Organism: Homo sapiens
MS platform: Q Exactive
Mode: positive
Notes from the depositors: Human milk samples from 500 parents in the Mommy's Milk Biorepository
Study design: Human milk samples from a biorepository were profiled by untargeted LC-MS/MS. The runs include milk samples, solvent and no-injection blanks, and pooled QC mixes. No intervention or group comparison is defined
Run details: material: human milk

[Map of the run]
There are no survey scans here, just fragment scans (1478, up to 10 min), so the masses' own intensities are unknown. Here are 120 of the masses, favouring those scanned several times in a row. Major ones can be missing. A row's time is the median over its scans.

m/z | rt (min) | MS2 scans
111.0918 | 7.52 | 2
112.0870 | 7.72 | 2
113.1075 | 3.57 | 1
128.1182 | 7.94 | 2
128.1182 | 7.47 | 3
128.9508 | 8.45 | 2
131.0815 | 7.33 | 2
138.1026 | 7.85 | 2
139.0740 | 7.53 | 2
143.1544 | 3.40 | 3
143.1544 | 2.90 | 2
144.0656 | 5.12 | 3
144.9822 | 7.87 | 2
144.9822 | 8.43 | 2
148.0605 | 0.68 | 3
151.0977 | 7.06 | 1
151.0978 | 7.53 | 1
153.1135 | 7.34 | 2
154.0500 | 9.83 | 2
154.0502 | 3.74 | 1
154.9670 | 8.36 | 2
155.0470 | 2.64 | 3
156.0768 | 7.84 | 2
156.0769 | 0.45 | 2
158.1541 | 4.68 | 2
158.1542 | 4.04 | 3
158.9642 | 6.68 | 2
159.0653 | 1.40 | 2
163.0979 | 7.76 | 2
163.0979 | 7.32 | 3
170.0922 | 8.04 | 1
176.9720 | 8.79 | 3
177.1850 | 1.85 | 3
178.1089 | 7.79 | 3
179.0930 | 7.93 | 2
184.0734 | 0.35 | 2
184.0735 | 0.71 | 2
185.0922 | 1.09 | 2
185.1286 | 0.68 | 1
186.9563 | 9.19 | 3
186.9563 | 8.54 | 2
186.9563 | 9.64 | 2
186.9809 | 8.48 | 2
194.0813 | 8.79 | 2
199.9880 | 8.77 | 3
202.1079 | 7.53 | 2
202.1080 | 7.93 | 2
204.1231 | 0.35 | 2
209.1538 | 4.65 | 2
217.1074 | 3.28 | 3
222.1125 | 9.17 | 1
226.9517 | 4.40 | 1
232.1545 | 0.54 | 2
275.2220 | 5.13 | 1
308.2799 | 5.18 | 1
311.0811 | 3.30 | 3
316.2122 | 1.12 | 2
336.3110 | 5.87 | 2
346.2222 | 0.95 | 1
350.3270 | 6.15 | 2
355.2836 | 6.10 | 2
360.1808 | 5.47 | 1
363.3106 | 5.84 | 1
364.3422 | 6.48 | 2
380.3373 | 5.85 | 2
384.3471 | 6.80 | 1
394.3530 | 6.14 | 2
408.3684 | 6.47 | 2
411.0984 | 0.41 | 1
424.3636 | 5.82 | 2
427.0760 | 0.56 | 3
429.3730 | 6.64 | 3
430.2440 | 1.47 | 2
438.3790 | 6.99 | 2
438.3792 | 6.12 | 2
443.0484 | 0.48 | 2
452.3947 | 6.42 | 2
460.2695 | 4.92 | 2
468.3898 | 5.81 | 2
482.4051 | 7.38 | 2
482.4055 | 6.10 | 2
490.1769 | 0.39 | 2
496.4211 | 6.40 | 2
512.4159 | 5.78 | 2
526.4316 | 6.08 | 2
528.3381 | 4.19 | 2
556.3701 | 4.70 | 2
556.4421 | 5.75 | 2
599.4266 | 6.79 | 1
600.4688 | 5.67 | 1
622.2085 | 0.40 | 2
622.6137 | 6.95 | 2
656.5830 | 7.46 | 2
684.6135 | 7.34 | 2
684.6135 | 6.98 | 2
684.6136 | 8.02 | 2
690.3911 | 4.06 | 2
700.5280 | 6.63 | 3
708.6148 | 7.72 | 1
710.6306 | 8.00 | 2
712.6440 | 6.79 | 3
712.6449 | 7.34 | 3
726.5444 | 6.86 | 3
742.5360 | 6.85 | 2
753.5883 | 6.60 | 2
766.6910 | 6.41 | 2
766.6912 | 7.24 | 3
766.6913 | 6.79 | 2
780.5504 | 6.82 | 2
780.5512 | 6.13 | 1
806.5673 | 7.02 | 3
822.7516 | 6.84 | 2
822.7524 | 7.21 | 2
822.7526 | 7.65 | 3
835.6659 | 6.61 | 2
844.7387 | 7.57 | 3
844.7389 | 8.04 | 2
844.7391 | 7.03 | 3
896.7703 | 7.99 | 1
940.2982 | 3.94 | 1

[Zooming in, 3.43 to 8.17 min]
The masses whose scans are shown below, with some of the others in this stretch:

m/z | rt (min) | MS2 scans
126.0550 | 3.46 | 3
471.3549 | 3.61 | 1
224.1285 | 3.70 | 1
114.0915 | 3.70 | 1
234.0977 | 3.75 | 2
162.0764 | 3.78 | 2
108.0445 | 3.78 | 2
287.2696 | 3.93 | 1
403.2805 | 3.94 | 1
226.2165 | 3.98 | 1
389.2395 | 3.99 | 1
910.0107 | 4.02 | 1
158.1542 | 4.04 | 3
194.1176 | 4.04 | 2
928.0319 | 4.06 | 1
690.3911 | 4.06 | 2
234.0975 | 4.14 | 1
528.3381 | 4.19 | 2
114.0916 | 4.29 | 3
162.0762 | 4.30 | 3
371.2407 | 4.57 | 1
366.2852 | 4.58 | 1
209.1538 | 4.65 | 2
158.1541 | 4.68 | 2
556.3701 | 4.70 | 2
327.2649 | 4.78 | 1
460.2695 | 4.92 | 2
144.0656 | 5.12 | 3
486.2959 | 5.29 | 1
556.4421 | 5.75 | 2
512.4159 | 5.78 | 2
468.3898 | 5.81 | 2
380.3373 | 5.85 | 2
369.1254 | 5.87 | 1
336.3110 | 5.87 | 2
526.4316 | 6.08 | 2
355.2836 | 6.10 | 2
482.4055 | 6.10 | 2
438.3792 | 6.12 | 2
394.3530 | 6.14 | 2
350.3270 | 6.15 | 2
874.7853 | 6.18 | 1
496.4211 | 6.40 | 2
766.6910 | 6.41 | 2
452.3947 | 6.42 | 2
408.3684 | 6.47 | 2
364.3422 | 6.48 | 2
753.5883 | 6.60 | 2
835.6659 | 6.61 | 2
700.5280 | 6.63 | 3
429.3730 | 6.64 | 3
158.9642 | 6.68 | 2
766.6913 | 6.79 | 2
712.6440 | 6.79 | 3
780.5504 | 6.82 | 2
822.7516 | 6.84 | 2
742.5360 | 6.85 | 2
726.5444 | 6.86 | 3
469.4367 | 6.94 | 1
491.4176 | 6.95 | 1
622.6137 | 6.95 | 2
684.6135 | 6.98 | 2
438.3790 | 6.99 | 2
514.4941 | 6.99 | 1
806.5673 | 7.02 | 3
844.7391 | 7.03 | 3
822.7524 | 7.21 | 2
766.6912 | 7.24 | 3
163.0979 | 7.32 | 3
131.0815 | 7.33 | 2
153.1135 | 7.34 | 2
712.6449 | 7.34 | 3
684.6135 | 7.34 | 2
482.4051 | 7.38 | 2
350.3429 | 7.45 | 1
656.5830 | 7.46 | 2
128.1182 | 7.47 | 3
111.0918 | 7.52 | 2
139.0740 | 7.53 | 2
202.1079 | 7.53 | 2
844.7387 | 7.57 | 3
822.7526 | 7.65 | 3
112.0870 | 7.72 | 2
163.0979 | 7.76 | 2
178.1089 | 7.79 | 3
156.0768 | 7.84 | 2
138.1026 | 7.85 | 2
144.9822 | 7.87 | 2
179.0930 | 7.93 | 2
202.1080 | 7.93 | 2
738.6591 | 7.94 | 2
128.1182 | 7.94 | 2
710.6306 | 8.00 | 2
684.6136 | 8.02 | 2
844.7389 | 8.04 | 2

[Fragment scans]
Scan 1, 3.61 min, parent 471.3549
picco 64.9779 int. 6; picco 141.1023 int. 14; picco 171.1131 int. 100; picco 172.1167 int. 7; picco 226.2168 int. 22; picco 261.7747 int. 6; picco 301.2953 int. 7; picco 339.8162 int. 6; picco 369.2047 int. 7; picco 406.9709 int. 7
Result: By mass alone: 171.1131 C8H15N2O2+, 141.1023 C7H13N2O+.

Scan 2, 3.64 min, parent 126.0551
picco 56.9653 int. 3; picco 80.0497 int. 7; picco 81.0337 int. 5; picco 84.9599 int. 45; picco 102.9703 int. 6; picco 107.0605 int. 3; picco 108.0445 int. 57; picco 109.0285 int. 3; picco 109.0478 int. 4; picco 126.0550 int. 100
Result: C6H8NO2+; most likely C6H7NO2 as [M+H]+. No structure assigned. (p = 0.96).
Chance of each structure for C6H7NO2 [M+H]+: 4-aminobenzene-1,3-diol, Nc1ccc(O)cc1O, p=0.11; 4-Aminocatechol, Nc1ccc(O)c(O)c1, p=0.11; 3-aminobenzene-1,2-diol, Nc1cccc(O)c1O, p=0.07; 2-aminobenzene-1,3-diol, Nc1c(O)cccc1O, p=0.05; aminohydroquinone, Nc1cc(O)ccc1O, p=0.04; none of these, p=0.62
Peak assignments: 80.0497: C5H6N+ loss of CH2O2; 81.0337: C5H5O+ loss of CH3NO; 108.0445: C6H6NO+ loss of H2O; 109.0285: C6H5O2+ loss of NH3; 126.0550: precursor

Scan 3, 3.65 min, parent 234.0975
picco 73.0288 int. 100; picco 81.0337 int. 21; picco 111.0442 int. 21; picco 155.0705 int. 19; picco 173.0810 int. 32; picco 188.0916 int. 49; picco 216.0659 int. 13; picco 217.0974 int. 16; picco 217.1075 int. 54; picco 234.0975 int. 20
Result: Ion formula C9H16NO6+; adduct and structure open. (p = 0.97).
Chance of each structure for C9H15NO6 [M+H]+: 2-[bis(2-formyloxyethyl)amino]ethyl formate, O=COCCN(CCOC=O)CCOC=O, p=0.17; 2-[(1-carboxy-2-methylpropyl)amino]butanedioic acid, CC(C)C(NC(CC(=O)O)C(=O)O)C(=O)O, p=0.04; 2-[[(1S)-1-carboxyethyl]amino]hexanedioic acid, CC(NC(CCCC(=O)O)C(=O)O)C(=O)O, p=0.03; none of these, p=0.76
Peak assignments: 73.0288: C3H5O2+ loss of C6H11NO4; 81.0337: C5H5O+ loss of C4H11NO5; 111.0442: C6H7O2+ loss of C3H9NO4; 155.0705: C8H11O3+ loss of CH5NO3; 173.0810: C8H13O4+ loss of CH3NO2; 188.0916: C8H14NO4+ loss of CH2O2; 234.0975: precursor

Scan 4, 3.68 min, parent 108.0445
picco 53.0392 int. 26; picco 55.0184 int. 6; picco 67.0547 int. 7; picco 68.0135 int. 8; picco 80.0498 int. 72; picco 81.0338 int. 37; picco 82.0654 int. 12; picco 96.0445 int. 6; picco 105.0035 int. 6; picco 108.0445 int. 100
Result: Ion formula C6H6NO+; adduct and structure open. (p = 0.99).
Chance of each structure: 3-amino-4-hydroxycyclohexa-2,5-dien-1-one, NC1=CC(=O)C=CC1O as [M+H-H2O]+, p=0.09; Pyridine-3-carbaldehyde, O=Cc1cccnc1 as [M+H]+, p=0.05; none of these, p=0.86
Peak assignments: 53.0392: C4H5+ loss of C2HNO; 55.0184: C3H3O+ loss of C3H3N; 68.0135: C3H2NO+ loss of C3H4; 80.0498: C5H6N+ loss of CO; 81.0338: C5H5O+ loss of HCN; 108.0445: precursor

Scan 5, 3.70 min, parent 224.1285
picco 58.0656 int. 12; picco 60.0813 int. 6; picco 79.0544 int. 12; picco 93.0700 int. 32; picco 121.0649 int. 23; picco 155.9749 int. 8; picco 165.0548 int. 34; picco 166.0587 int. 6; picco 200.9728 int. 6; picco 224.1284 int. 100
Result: Ion formula C12H18NO3+; adduct and structure open. (p = 1.00).
Peak assignments: 58.0656: C3H8N+ loss of C9H10O3; 60.0813: C3H10N+ loss of C9H8O3; 79.0544: C6H7+ loss of C6H11NO3; 93.0700: C7H9+ loss of C5H9NO3; 121.0649: C8H9O+ loss of C4H9NO2; 165.0548: C9H9O3+ loss of C3H9N; 224.1284: precursor

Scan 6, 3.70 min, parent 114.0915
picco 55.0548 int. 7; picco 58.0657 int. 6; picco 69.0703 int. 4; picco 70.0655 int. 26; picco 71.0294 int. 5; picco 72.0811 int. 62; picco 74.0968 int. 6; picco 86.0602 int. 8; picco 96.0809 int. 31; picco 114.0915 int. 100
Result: C6H12NO+; most likely C6H11NO as [M+H]+. No structure assigned. (p = 0.88).
Chance of each structure for C6H11NO [M+H]+: 3-iminohexan-2-one, CCCC(=N)C(C)=O, p=0.08; 2-Acetylpyrrolidine, CC(=O)C1CCCN1, p=0.05; 5-iminohexan-2-one, CC(=N)CCC(C)=O, p=0.03; none of these, p=0.84
Peak assignments: 55.0548: C4H7+ loss of C2H5NO; 58.0657: C3H8N+ loss of C3H4O; 69.0703: C5H9+ loss of CH3NO; 70.0655: C4H8N+ loss of C2H4O; 72.0811: C4H10N+ loss of C2H2O; 86.0602: C4H8NO+ loss of C2H4; 96.0809: C6H10N+ loss of H2O; 114.0915: precursor

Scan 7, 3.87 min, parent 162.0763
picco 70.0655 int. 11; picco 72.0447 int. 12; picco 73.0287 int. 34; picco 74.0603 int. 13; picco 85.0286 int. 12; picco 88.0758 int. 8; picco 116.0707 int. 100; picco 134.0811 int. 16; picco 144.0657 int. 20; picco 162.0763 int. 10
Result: Ion formula C6H12NO4+; adduct and structure open. (p = 1.00).
Peak assignments: 70.0655: C4H8N+ loss of C2H4O4; 72.0447: C3H6NO+ loss of C3H6O3; 73.0287: C3H5O2+ loss of C3H7NO2; 74.0603: C3H8NO+ loss of C3H4O3; 85.0286: C4H5O2+ loss of C2H7NO2; 88.0758: C4H10NO+ loss of C2H2O3; 116.0707: C5H10NO2+ loss of CH2O2; 134.0811: C5H12NO3+ loss of CO; 144.0657: C6H10NO3+ loss of H2O; 162.0763: precursor

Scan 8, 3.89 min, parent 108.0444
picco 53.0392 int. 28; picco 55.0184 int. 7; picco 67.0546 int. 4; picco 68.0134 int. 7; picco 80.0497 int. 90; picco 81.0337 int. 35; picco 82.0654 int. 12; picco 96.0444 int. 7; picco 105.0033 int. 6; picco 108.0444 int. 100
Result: Ion formula C6H6NO+; adduct and structure open. (p = 0.99).
Chance of each structure: 3-amino-4-hydroxycyclohexa-2,5-dien-1-one, NC1=CC(=O)C=CC1O as [M+H-H2O]+, p=0.18; Pyridine-3-carbaldehyde, O=Cc1cccnc1 as [M+H]+, p=0.05; none of these, p=0.77
Peak assignments: 53.0392: C4H5+ loss of C2HNO; 55.0184: C3H3O+ loss of C3H3N; 68.0134: C3H2NO+ loss of C3H4; 80.0497: C5H6N+ loss of CO; 81.0337: C5H5O+ loss of HCN; 108.0444: precursor

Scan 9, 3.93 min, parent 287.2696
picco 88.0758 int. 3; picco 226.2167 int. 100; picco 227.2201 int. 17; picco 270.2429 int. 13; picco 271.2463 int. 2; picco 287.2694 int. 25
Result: C16H35N2O2+; most likely C16H34N2O2 as [M+H]+. No structure assigned. (p = 0.99).
Chance of each structure for C16H34N2O2 [M+H]+: N-[2-(2-hydroxyethylamino)ethyl]dodecanamide, CCCCCCCCCCCC(=O)NCCNCCO, p=0.47; N-(2-aminoethyl)-N-(2-hydroxyethyl)dodecanamide, CCCCCCCCCCCC(=O)N(CCN)CCO, p=0.05; none of these, p=0.48
Peak assignments: 226.2167: C14H28NO+ loss of C2H7NO; 270.2429: C16H32NO2+ loss of NH3; 287.2694: precursor

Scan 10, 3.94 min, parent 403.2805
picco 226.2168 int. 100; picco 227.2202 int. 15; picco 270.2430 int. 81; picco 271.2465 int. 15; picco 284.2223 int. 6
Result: Tentative composition C20H39N2O6+. (p = 0.67). Class: Carboxylic acids and derivatives.
Chance of each structure for C20H38N2O6 [M+H]+: CCCCCCCCCCCC(=O)N(CCO)CCN(CC(=O)O)CC(=O)O, p=0.28; CCCCCCCCCCCC(=O)NCCN(CCOCC(=O)O)CC(=O)O, p=0.10; none of these, p=0.62
Peak assignments: 226.2168: C14H28NO+ loss of C6H11NO5; 270.2430: C16H32NO2+ loss of C4H7NO4; 284.2223: C16H30NO3+ loss of C4H9NO3

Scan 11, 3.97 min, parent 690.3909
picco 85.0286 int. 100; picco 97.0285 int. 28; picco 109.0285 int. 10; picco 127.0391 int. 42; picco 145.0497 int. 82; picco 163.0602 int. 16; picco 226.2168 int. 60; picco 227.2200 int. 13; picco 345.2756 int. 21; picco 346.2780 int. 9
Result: Ion formula C30H60NO16+; adduct and structure open. (p = 1.00).
Peak assignments: 85.0286: C4H5O2+; 97.0285: C5H5O2+; 109.0285: C6H5O2+; 127.0391: C6H7O3+; 145.0497: C6H9O4+; 163.0602: C6H11O5+; 226.2168: C14H28NO+

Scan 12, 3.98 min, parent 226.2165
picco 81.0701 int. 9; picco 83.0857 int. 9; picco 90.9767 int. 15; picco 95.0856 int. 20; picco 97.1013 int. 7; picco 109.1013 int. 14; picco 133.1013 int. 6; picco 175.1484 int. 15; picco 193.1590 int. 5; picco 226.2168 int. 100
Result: Tentative composition C14H28NO+. This spectrum alone may not be enough to confirm it. (p = 0.62).
Peak assignments: 81.0701: C6H9+ loss of C8H19NO; 83.0857: C6H11+ loss of C8H17NO; 95.0856: C7H11+ loss of C7H17NO; 97.1013: C7H13+ loss of C7H15NO; 109.1013: C8H13+ loss of C6H15NO; 226.2168: precursor

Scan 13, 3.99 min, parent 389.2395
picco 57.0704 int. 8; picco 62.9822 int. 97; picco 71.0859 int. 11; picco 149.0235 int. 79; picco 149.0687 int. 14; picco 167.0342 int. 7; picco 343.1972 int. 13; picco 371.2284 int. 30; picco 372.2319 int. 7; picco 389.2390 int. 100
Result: Mass differences fit H2O to 371.2284, C2H6O to 343.1972. By mass alone: 71.0859 C5H11+, 57.0704 C4H9+.

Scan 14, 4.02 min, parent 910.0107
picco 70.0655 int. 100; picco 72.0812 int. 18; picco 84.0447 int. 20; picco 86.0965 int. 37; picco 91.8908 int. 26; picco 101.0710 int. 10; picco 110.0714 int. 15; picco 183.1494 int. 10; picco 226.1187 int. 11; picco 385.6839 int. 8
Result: By mass alone: 110.0714 C5H8N3+, 101.0710 C4H9N2O+, 86.0965 C5H12N+, 84.0447 C4H6NO+, 72.0812 C4H10N+, 70.0655 C4H8N+. Possible markers: 110.0714 (histidine immonium), 86.0965 (leucine or isoleucine immonium), 84.0447 (glutamate or glutamine fragment).

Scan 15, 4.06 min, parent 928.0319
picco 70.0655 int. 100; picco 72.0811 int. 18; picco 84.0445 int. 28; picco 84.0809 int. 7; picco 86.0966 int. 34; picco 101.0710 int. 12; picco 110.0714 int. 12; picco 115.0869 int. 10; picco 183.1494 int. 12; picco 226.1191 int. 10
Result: By mass alone: 115.0869 C5H11N2O+, 110.0714 C5H8N3+, 101.0710 C4H9N2O+, 86.0966 C5H12N+, 84.0809 C5H10N+, 84.0445 C4H6NO+, 72.0811 C4H10N+, 70.0655 C4H8N+. Possible markers: 86.0966 (leucine or isoleucine immonium), 84.0445 (glutamate or glutamine fragment), 70.0655 (proline immonium).

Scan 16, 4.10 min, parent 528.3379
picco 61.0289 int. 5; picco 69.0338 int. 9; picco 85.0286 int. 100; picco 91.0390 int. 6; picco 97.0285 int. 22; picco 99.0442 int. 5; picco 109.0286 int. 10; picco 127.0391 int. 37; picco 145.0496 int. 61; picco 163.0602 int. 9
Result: C24H50NO11+; most likely C24H46O11 as [M+NH4]+. No structure assigned. (p = 0.98). Class: Fatty Acyls.
Peak assignments: 61.0289: C2H5O2+; 69.0338: C4H5O+; 85.0286: C4H5O2+; 91.0390: C3H7O3+; 97.0285: C5H5O2+; 99.0442: C5H7O2+; 109.0286: C6H5O2+; 127.0391: C6H7O3+; 145.0496: C6H9O4+; 163.0602: C6H11O5+

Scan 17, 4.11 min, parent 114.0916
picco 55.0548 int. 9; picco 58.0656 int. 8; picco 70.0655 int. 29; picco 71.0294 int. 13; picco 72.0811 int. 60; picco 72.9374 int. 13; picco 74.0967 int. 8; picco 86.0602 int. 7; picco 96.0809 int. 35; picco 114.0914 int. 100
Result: Ion formula C6H12NO+; adduct and structure open. (p = 1.00).
Peak assignments: 55.0548: C4H7+ loss of C2H5NO; 58.0656: C3H8N+ loss of C3H4O; 70.0655: C4H8N+ loss of C2H4O; 72.0811: C4H10N+ loss of C2H2O; 86.0602: C4H8NO+ loss of C2H4; 96.0809: C6H10N+ loss of H2O; 114.0914: precursor

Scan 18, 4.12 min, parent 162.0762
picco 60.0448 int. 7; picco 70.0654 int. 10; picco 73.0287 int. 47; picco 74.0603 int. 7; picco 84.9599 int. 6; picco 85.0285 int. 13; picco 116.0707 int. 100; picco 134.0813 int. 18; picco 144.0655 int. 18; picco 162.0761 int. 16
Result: Ion formula C6H12NO4+; adduct and structure open. (p = 1.00).
Peak assignments: 60.0448: C2H6NO+ loss of C4H6O3; 70.0654: C4H8N+ loss of C2H4O4; 73.0287: C3H5O2+ loss of C3H7NO2; 74.0603: C3H8NO+ loss of C3H4O3; 85.0285: C4H5O2+ loss of C2H7NO2; 116.0707: C5H10NO2+ loss of CH2O2; 134.0813: C5H12NO3+ loss of CO; 144.0655: C6H10NO3+ loss of H2O; 162.0761: precursor

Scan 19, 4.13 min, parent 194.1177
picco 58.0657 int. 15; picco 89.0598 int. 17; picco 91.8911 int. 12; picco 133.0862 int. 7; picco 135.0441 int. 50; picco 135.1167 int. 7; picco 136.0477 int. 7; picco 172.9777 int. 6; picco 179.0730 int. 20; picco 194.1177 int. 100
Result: Ion formula C11H16NO2+; adduct and structure open. (p = 0.99).
Chance of each structure: (3-carboxyphenyl)methyl-trimethylazanium, C[N+](C)(C)Cc1cccc(C(=O)O)c1 as [M]+, p=0.22; (4-carboxyphenyl)methyl-trimethylazanium, C[N+](C)(C)Cc1ccc(C(=O)O)cc1 as [M]+, p=0.17; 1,3-Benzodioxolylbutanamine, CCC(N)Cc1ccc2c(c1)OCO2 as [M+H]+, p=0.11; C[N+](C)(C)CC(=O)c1ccc(O)cc1 as [M]+ (in silico), p=0.03; none of these, p=0.47
Peak assignments: 58.0657: C3H8N+ loss of C8H8O2; 135.0441: C8H7O2+ loss of C3H9N; 135.1167: C10H15+ loss of CHNO2; 194.1177: precursor

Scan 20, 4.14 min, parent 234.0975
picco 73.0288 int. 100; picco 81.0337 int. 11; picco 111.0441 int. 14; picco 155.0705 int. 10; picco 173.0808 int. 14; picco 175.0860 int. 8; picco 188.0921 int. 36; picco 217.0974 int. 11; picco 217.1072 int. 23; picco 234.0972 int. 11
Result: Ion formula C9H16NO6+; adduct and structure open. (p = 0.97).
Chance of each structure for C9H15NO6 [M+H]+: 2-[bis(2-formyloxyethyl)amino]ethyl formate, O=COCCN(CCOC=O)CCOC=O, p=0.17; 2-[(1-carboxy-2-methylpropyl)amino]butanedioic acid, CC(C)C(NC(CC(=O)O)C(=O)O)C(=O)O, p=0.04; 2-[[(1S)-1-carboxyethyl]amino]hexanedioic acid, CC(NC(CCCC(=O)O)C(=O)O)C(=O)O, p=0.03; none of these, p=0.76
Peak assignments: 73.0288: C3H5O2+ loss of C6H11NO4; 81.0337: C5H5O+ loss of C4H11NO5; 111.0441: C6H7O2+ loss of C3H9NO4; 155.0705: C8H11O3+ loss of CH5NO3; 173.0808: C8H13O4+ loss of CH3NO2; 188.0921: C8H14NO4+ loss of CH2O2; 234.0972: precursor

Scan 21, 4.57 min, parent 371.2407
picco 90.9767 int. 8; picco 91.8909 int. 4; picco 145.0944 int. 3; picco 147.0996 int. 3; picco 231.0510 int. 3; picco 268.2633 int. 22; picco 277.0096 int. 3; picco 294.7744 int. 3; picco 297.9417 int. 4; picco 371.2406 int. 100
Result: Ion formula C18H36NaO6+; adduct and structure open. Another ion of the same compound would help confirm this.

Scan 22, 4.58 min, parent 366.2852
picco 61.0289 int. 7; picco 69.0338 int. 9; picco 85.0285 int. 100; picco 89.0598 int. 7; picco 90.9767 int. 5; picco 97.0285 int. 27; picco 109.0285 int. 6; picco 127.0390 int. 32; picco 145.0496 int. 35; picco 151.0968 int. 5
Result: Likely Lauryl glucoside, CCCCCCCCCCCCOC1OC(CO)C(O)C(O)C1O or a close isomer (C18H36O6, [M+NH4]+). (p = 0.73).
Peak assignments: 61.0289: C2H5O2+; 69.0338: C4H5O+; 85.0285: C4H5O2+; 89.0598: C4H9O2+; 97.0285: C5H5O2+; 109.0285: C6H5O2+; 127.0390: C6H7O3+; 145.0496: C6H9O4+; 151.0968: C6H15O4+

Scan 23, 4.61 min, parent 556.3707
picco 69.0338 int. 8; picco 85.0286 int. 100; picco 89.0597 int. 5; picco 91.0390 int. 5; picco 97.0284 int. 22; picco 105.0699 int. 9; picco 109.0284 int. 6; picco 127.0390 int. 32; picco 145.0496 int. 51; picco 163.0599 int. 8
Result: By mass alone: 145.0496 C6H9O4+, 127.0390 C6H7O3+, 109.0284 C6H5O2+, 105.0699 C8H9+, 97.0284 C5H5O2+, 89.0597 C4H9O2+, 85.0286 C4H5O2+, 69.0338 C4H5O+.

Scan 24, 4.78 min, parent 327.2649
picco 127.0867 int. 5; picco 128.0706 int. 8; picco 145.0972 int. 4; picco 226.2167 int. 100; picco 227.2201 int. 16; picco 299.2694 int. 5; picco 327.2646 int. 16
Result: C18H35N2O3+; most likely C18H34N2O3 as [M+H]+. No structure assigned. (p = 0.85).
Peak assignments: 127.0867: C6H11N2O+; 128.0706: C6H10NO2+ loss of C12H25NO; 145.0972: C6H13N2O2+ loss of C12H22O; 226.2167: C14H28NO+ loss of C4H7NO2; 299.2694: C17H35N2O2+ loss of CO; 327.2646: precursor

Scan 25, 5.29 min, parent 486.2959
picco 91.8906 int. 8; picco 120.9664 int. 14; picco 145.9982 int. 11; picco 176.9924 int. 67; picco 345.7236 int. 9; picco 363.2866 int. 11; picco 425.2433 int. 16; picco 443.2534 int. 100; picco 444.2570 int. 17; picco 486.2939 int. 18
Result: [M+Na]+ of LPE O-18:2, C23H46NO6P. Another ion of the same compound would help confirm this. (p = 0.91).
Peak assignments: 145.9982: C2H6NNaO3P+; 176.9924: C3H7NaO5P+; 363.2866: C21H40NaO3+ loss of C2H6NO3P; 425.2433: C21H39NaO5P+ loss of C2H7NO; 443.2534: C21H41NaO6P+ loss of C2H5N; 486.2939: precursor

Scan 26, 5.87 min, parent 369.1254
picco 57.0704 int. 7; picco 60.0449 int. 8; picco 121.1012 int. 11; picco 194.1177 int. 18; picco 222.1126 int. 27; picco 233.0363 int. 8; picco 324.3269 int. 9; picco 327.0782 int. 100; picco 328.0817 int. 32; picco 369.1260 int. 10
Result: C21H22O4P+; most likely C21H21O4P as [M+H]+. No structure assigned. (p = 0.95).
Chance of each structure for C21H21O4P [M+H]+: 2-Isopropylphenyl diphenyl phosphate, CC(C)c1ccccc1OP(=O)(Oc1ccccc1)Oc1ccccc1, p=0.15; diphenyl (4-propan-2-ylphenyl) phosphate, CC(C)c1ccc(OP(=O)(Oc2ccccc2)Oc2ccccc2)cc1, p=0.11; none of these, p=0.74
Peak assignments: 57.0704: C4H9+; 121.1012: C9H13+; 233.0363: C12H10O3P+ loss of C9H12O; 327.0782: C18H16O4P+ loss of C3H6; 369.1260: precursor

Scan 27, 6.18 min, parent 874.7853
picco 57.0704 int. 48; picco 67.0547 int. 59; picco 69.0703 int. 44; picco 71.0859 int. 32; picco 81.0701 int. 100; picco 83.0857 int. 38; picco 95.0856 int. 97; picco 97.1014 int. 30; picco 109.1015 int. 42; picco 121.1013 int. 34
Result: Ion formula C55H104NO6+; adduct and structure open. (p = 0.93). Class: Glycerolipids.
Peak assignments: 57.0704: C4H9+; 67.0547: C5H7+; 69.0703: C5H9+; 71.0859: C5H11+; 81.0701: C6H9+; 83.0857: C6H11+; 95.0856: C7H11+; 97.1014: C7H13+; 109.1015: C8H13+; 121.1013: C9H13+

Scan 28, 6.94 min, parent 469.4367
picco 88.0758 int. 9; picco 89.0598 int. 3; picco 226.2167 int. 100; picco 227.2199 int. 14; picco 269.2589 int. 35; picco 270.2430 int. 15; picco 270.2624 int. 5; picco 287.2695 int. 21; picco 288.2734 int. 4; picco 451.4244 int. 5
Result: Likely N-[2-[dodecanoyl(2-hydroxyethyl)amino]ethyl]dodecanamide, CCCCCCCCCCCC(=O)NCCN(CCO)C(=O)CCCCCCCCCCC or a close isomer (C28H56N2O3, [M+H]+). (p = 0.72). Class: Fatty Acyls.
Peak assignments: 88.0758: C4H10NO+; 226.2167: C14H28NO+; 269.2589: C16H33N2O+; 270.2430: C16H32NO2+ loss of C12H25NO; 287.2695: C16H35N2O2+ loss of C12H22O

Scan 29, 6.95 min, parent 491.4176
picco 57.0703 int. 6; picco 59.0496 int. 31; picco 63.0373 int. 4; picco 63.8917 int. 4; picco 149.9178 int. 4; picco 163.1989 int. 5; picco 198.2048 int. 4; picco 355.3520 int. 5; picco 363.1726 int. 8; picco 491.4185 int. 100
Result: Elutes with scan 28, and together they fit one molecule, C28H56N2O3, as [M+H]+ there and [M+Na]+ here. Tentatively N-[2-[dodecanoyl(2-hydroxyethyl)amino]ethyl]dodecanamide, CCCCCCCCCCCC(=O)NCCN(CCO)C(=O)CCCCCCCCCCC or a related isomer (C28H56N2O3, [M+Na]+). (p = 0.65). Class: Fatty Acyls. Another ion of the same compound would help confirm this.
Peak assignments: 57.0703: C4H9+; 59.0496: C3H7O+; 491.4185: precursor

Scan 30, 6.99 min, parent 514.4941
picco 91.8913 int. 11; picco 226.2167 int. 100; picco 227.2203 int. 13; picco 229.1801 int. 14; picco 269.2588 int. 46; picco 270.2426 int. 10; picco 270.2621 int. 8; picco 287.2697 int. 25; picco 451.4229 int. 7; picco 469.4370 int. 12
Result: Mass differences fit C2H7N to 469.4370. Ranked ion formulas (unconfirmed): C30H64N3O3+ 0.16.

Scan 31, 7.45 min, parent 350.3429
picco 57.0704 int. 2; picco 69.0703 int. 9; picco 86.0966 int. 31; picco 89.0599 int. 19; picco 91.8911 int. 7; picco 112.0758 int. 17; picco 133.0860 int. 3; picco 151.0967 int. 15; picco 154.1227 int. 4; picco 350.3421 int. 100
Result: By mass alone: 154.1227 C9H16NO+, 133.0860 C6H13O3+, 112.0758 C6H10NO+, 89.0599 C4H9O2+, 86.0966 C5H12N+, 69.0703 C5H9+, 57.0704 C4H9+. Possible markers: 89.0599 (polyethylene glycol unit), 86.0966 (leucine or isoleucine immonium).

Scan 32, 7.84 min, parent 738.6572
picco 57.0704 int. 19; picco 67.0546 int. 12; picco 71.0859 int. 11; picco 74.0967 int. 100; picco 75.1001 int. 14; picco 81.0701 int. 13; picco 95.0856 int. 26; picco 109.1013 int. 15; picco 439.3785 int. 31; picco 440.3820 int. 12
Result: By mass alone: 109.1013 C8H13+, 95.0856 C7H11+, 81.0701 C6H9+, 74.0967 C4H12N+, 71.0859 C5H11+, 67.0546 C5H7+.

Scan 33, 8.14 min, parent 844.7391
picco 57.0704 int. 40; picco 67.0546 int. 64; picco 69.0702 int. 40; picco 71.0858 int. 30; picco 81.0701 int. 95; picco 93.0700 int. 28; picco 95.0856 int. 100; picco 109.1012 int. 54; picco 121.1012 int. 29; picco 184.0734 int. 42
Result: The ion is best explained as C53H98NO6+.
Peak assignments: 57.0704: C4H9+; 67.0546: C5H7+; 69.0702: C5H9+; 71.0858: C5H11+; 81.0701: C6H9+; 93.0700: C7H9+; 95.0856: C7H11+; 109.1012: C8H13+; 121.1012: C9H13+

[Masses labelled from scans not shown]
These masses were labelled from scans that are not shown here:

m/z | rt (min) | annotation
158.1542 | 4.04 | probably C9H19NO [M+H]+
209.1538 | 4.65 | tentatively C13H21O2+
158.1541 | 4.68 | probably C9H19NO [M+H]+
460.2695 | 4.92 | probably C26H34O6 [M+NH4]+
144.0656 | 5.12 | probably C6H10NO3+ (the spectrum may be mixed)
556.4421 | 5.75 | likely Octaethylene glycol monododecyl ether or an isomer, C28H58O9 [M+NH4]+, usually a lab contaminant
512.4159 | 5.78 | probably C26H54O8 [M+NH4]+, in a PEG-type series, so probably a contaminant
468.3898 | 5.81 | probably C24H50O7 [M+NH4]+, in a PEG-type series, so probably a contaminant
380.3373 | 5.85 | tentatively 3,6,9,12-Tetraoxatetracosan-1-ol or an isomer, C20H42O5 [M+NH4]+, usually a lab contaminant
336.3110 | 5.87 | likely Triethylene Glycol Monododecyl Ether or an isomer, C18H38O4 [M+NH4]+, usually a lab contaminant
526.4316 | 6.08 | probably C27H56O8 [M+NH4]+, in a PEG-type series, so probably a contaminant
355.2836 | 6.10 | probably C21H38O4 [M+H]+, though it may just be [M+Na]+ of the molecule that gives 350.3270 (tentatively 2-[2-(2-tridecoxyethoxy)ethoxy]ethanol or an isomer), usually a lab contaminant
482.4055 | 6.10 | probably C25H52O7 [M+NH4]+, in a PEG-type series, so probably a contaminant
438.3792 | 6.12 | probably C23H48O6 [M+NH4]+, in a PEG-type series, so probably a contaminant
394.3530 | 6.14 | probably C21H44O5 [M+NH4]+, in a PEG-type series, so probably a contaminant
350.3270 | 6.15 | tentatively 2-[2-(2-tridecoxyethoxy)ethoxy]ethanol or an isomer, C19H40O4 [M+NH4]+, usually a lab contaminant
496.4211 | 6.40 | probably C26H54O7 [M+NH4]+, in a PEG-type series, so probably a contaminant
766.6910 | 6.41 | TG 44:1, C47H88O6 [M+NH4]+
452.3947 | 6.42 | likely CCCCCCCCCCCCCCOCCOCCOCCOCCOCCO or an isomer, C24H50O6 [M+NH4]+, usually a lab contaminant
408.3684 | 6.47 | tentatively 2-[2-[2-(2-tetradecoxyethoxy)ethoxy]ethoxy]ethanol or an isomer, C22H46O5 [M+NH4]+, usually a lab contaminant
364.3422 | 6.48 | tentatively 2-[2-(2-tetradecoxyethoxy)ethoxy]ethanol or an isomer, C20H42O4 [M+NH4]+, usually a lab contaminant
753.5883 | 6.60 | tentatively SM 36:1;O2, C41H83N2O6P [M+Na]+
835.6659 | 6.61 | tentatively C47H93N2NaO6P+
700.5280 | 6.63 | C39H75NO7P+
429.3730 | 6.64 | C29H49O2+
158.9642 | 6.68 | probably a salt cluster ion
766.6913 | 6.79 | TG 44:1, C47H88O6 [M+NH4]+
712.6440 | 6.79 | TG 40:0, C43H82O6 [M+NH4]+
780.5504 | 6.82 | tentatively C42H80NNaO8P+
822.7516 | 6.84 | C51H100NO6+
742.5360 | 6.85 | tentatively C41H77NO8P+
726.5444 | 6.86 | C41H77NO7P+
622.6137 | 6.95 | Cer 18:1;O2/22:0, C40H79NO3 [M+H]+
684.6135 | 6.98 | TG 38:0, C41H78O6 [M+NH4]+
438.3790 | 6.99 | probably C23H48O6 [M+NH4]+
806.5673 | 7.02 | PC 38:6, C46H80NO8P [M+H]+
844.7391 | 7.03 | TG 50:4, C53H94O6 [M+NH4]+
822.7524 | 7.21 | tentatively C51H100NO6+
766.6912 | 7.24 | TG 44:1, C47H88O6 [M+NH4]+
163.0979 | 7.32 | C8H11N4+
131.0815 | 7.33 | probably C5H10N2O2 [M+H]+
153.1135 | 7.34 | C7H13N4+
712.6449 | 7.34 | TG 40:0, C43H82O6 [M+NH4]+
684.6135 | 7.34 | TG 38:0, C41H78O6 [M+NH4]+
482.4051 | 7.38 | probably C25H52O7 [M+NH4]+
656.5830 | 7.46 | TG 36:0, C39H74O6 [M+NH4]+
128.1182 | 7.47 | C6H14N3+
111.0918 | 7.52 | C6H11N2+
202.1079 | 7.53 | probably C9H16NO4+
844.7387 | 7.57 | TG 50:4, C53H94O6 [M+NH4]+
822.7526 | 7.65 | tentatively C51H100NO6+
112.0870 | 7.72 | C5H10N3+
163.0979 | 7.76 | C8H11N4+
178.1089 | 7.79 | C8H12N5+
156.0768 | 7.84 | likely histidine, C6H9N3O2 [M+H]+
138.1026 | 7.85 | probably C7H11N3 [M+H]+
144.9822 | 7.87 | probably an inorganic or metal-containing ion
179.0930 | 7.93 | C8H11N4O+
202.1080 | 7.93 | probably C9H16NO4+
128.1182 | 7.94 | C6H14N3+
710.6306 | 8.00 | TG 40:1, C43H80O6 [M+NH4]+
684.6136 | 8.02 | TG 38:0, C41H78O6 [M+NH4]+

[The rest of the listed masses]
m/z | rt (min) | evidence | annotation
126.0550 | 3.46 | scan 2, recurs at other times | probably C6H7NO2 [M+H]+ (perhaps background, or a peak's tail)
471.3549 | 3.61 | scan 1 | unassigned
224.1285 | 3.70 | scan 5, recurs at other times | C12H18NO3+ (perhaps background, or a peak's tail)
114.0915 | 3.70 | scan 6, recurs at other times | probably C6H11NO [M+H]+ (perhaps background, or a peak's tail)
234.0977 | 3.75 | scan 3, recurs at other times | C9H16NO6+ (perhaps background, or a peak's tail)
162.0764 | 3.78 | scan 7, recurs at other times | C6H12NO4+ (perhaps background, or a peak's tail)
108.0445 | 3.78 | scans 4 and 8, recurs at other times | C6H6NO+ (perhaps background, or a peak's tail)
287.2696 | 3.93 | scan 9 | probably C16H34N2O2 [M+H]+
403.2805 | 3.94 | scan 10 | tentatively C20H39N2O6+
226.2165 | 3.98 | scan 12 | tentatively C14H28NO+
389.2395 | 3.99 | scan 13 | unassigned
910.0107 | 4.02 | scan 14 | unassigned
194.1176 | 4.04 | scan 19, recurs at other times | C11H16NO2+ (perhaps background, or a peak's tail)
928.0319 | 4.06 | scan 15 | unassigned
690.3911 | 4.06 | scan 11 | C30H60NO16+
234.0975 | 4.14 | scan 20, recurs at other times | C9H16NO6+ (perhaps background, or a peak's tail)
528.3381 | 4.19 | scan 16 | probably C24H46O11 [M+NH4]+
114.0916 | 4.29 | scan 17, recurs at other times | C6H12NO+ (perhaps background, or a peak's tail)
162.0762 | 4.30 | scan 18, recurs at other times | C6H12NO4+ (perhaps background, or a peak's tail)
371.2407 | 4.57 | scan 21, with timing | probably [M+Na]+ of the molecule that gives 366.2852 (likely Lauryl glucoside or an isomer), usually a lab contaminant
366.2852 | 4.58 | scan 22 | likely Lauryl glucoside or an isomer, C18H36O6 [M+NH4]+, usually a lab contaminant
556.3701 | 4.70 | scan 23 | unassigned
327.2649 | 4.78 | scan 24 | probably C18H34N2O3 [M+H]+
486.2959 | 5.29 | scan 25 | likely LPE O-18:2, C23H46NO6P [M+Na]+
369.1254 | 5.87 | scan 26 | probably C21H21O4P [M+H]+
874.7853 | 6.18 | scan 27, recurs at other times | C55H104NO6+ (perhaps background, or a peak's tail)
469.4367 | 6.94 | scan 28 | likely N-[2-[dodecanoyl(2-hydroxyethyl)amino]ethyl]dodecanamide or an isomer, C28H56N2O3 [M+H]+, usually a lab contaminant
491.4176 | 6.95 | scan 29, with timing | probably [M+Na]+ of the molecule that gives 469.4367 (C28H56N2O3), usually a lab contaminant
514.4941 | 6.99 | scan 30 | unassigned
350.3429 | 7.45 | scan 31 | unassigned
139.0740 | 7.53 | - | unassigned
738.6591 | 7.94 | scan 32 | unassigned
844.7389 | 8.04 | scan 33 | C53H98NO6+

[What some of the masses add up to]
- At 4.58 min, 2 masses probably come from one molecule, likely Lauryl glucoside or an isomer (C18H36O6), usually a lab contaminant: 366.2852 [M+NH4]+ and 371.2407 [M+Na]+.
- At 6.94 min, 2 masses probably come from one molecule, likely N-[2-[dodecanoyl(2-hydroxyethyl)amino]ethyl]dodecanamide or an isomer (C28H56N2O3), usually a lab contaminant: 469.4367 [M+H]+ and 491.4176 [M+Na]+.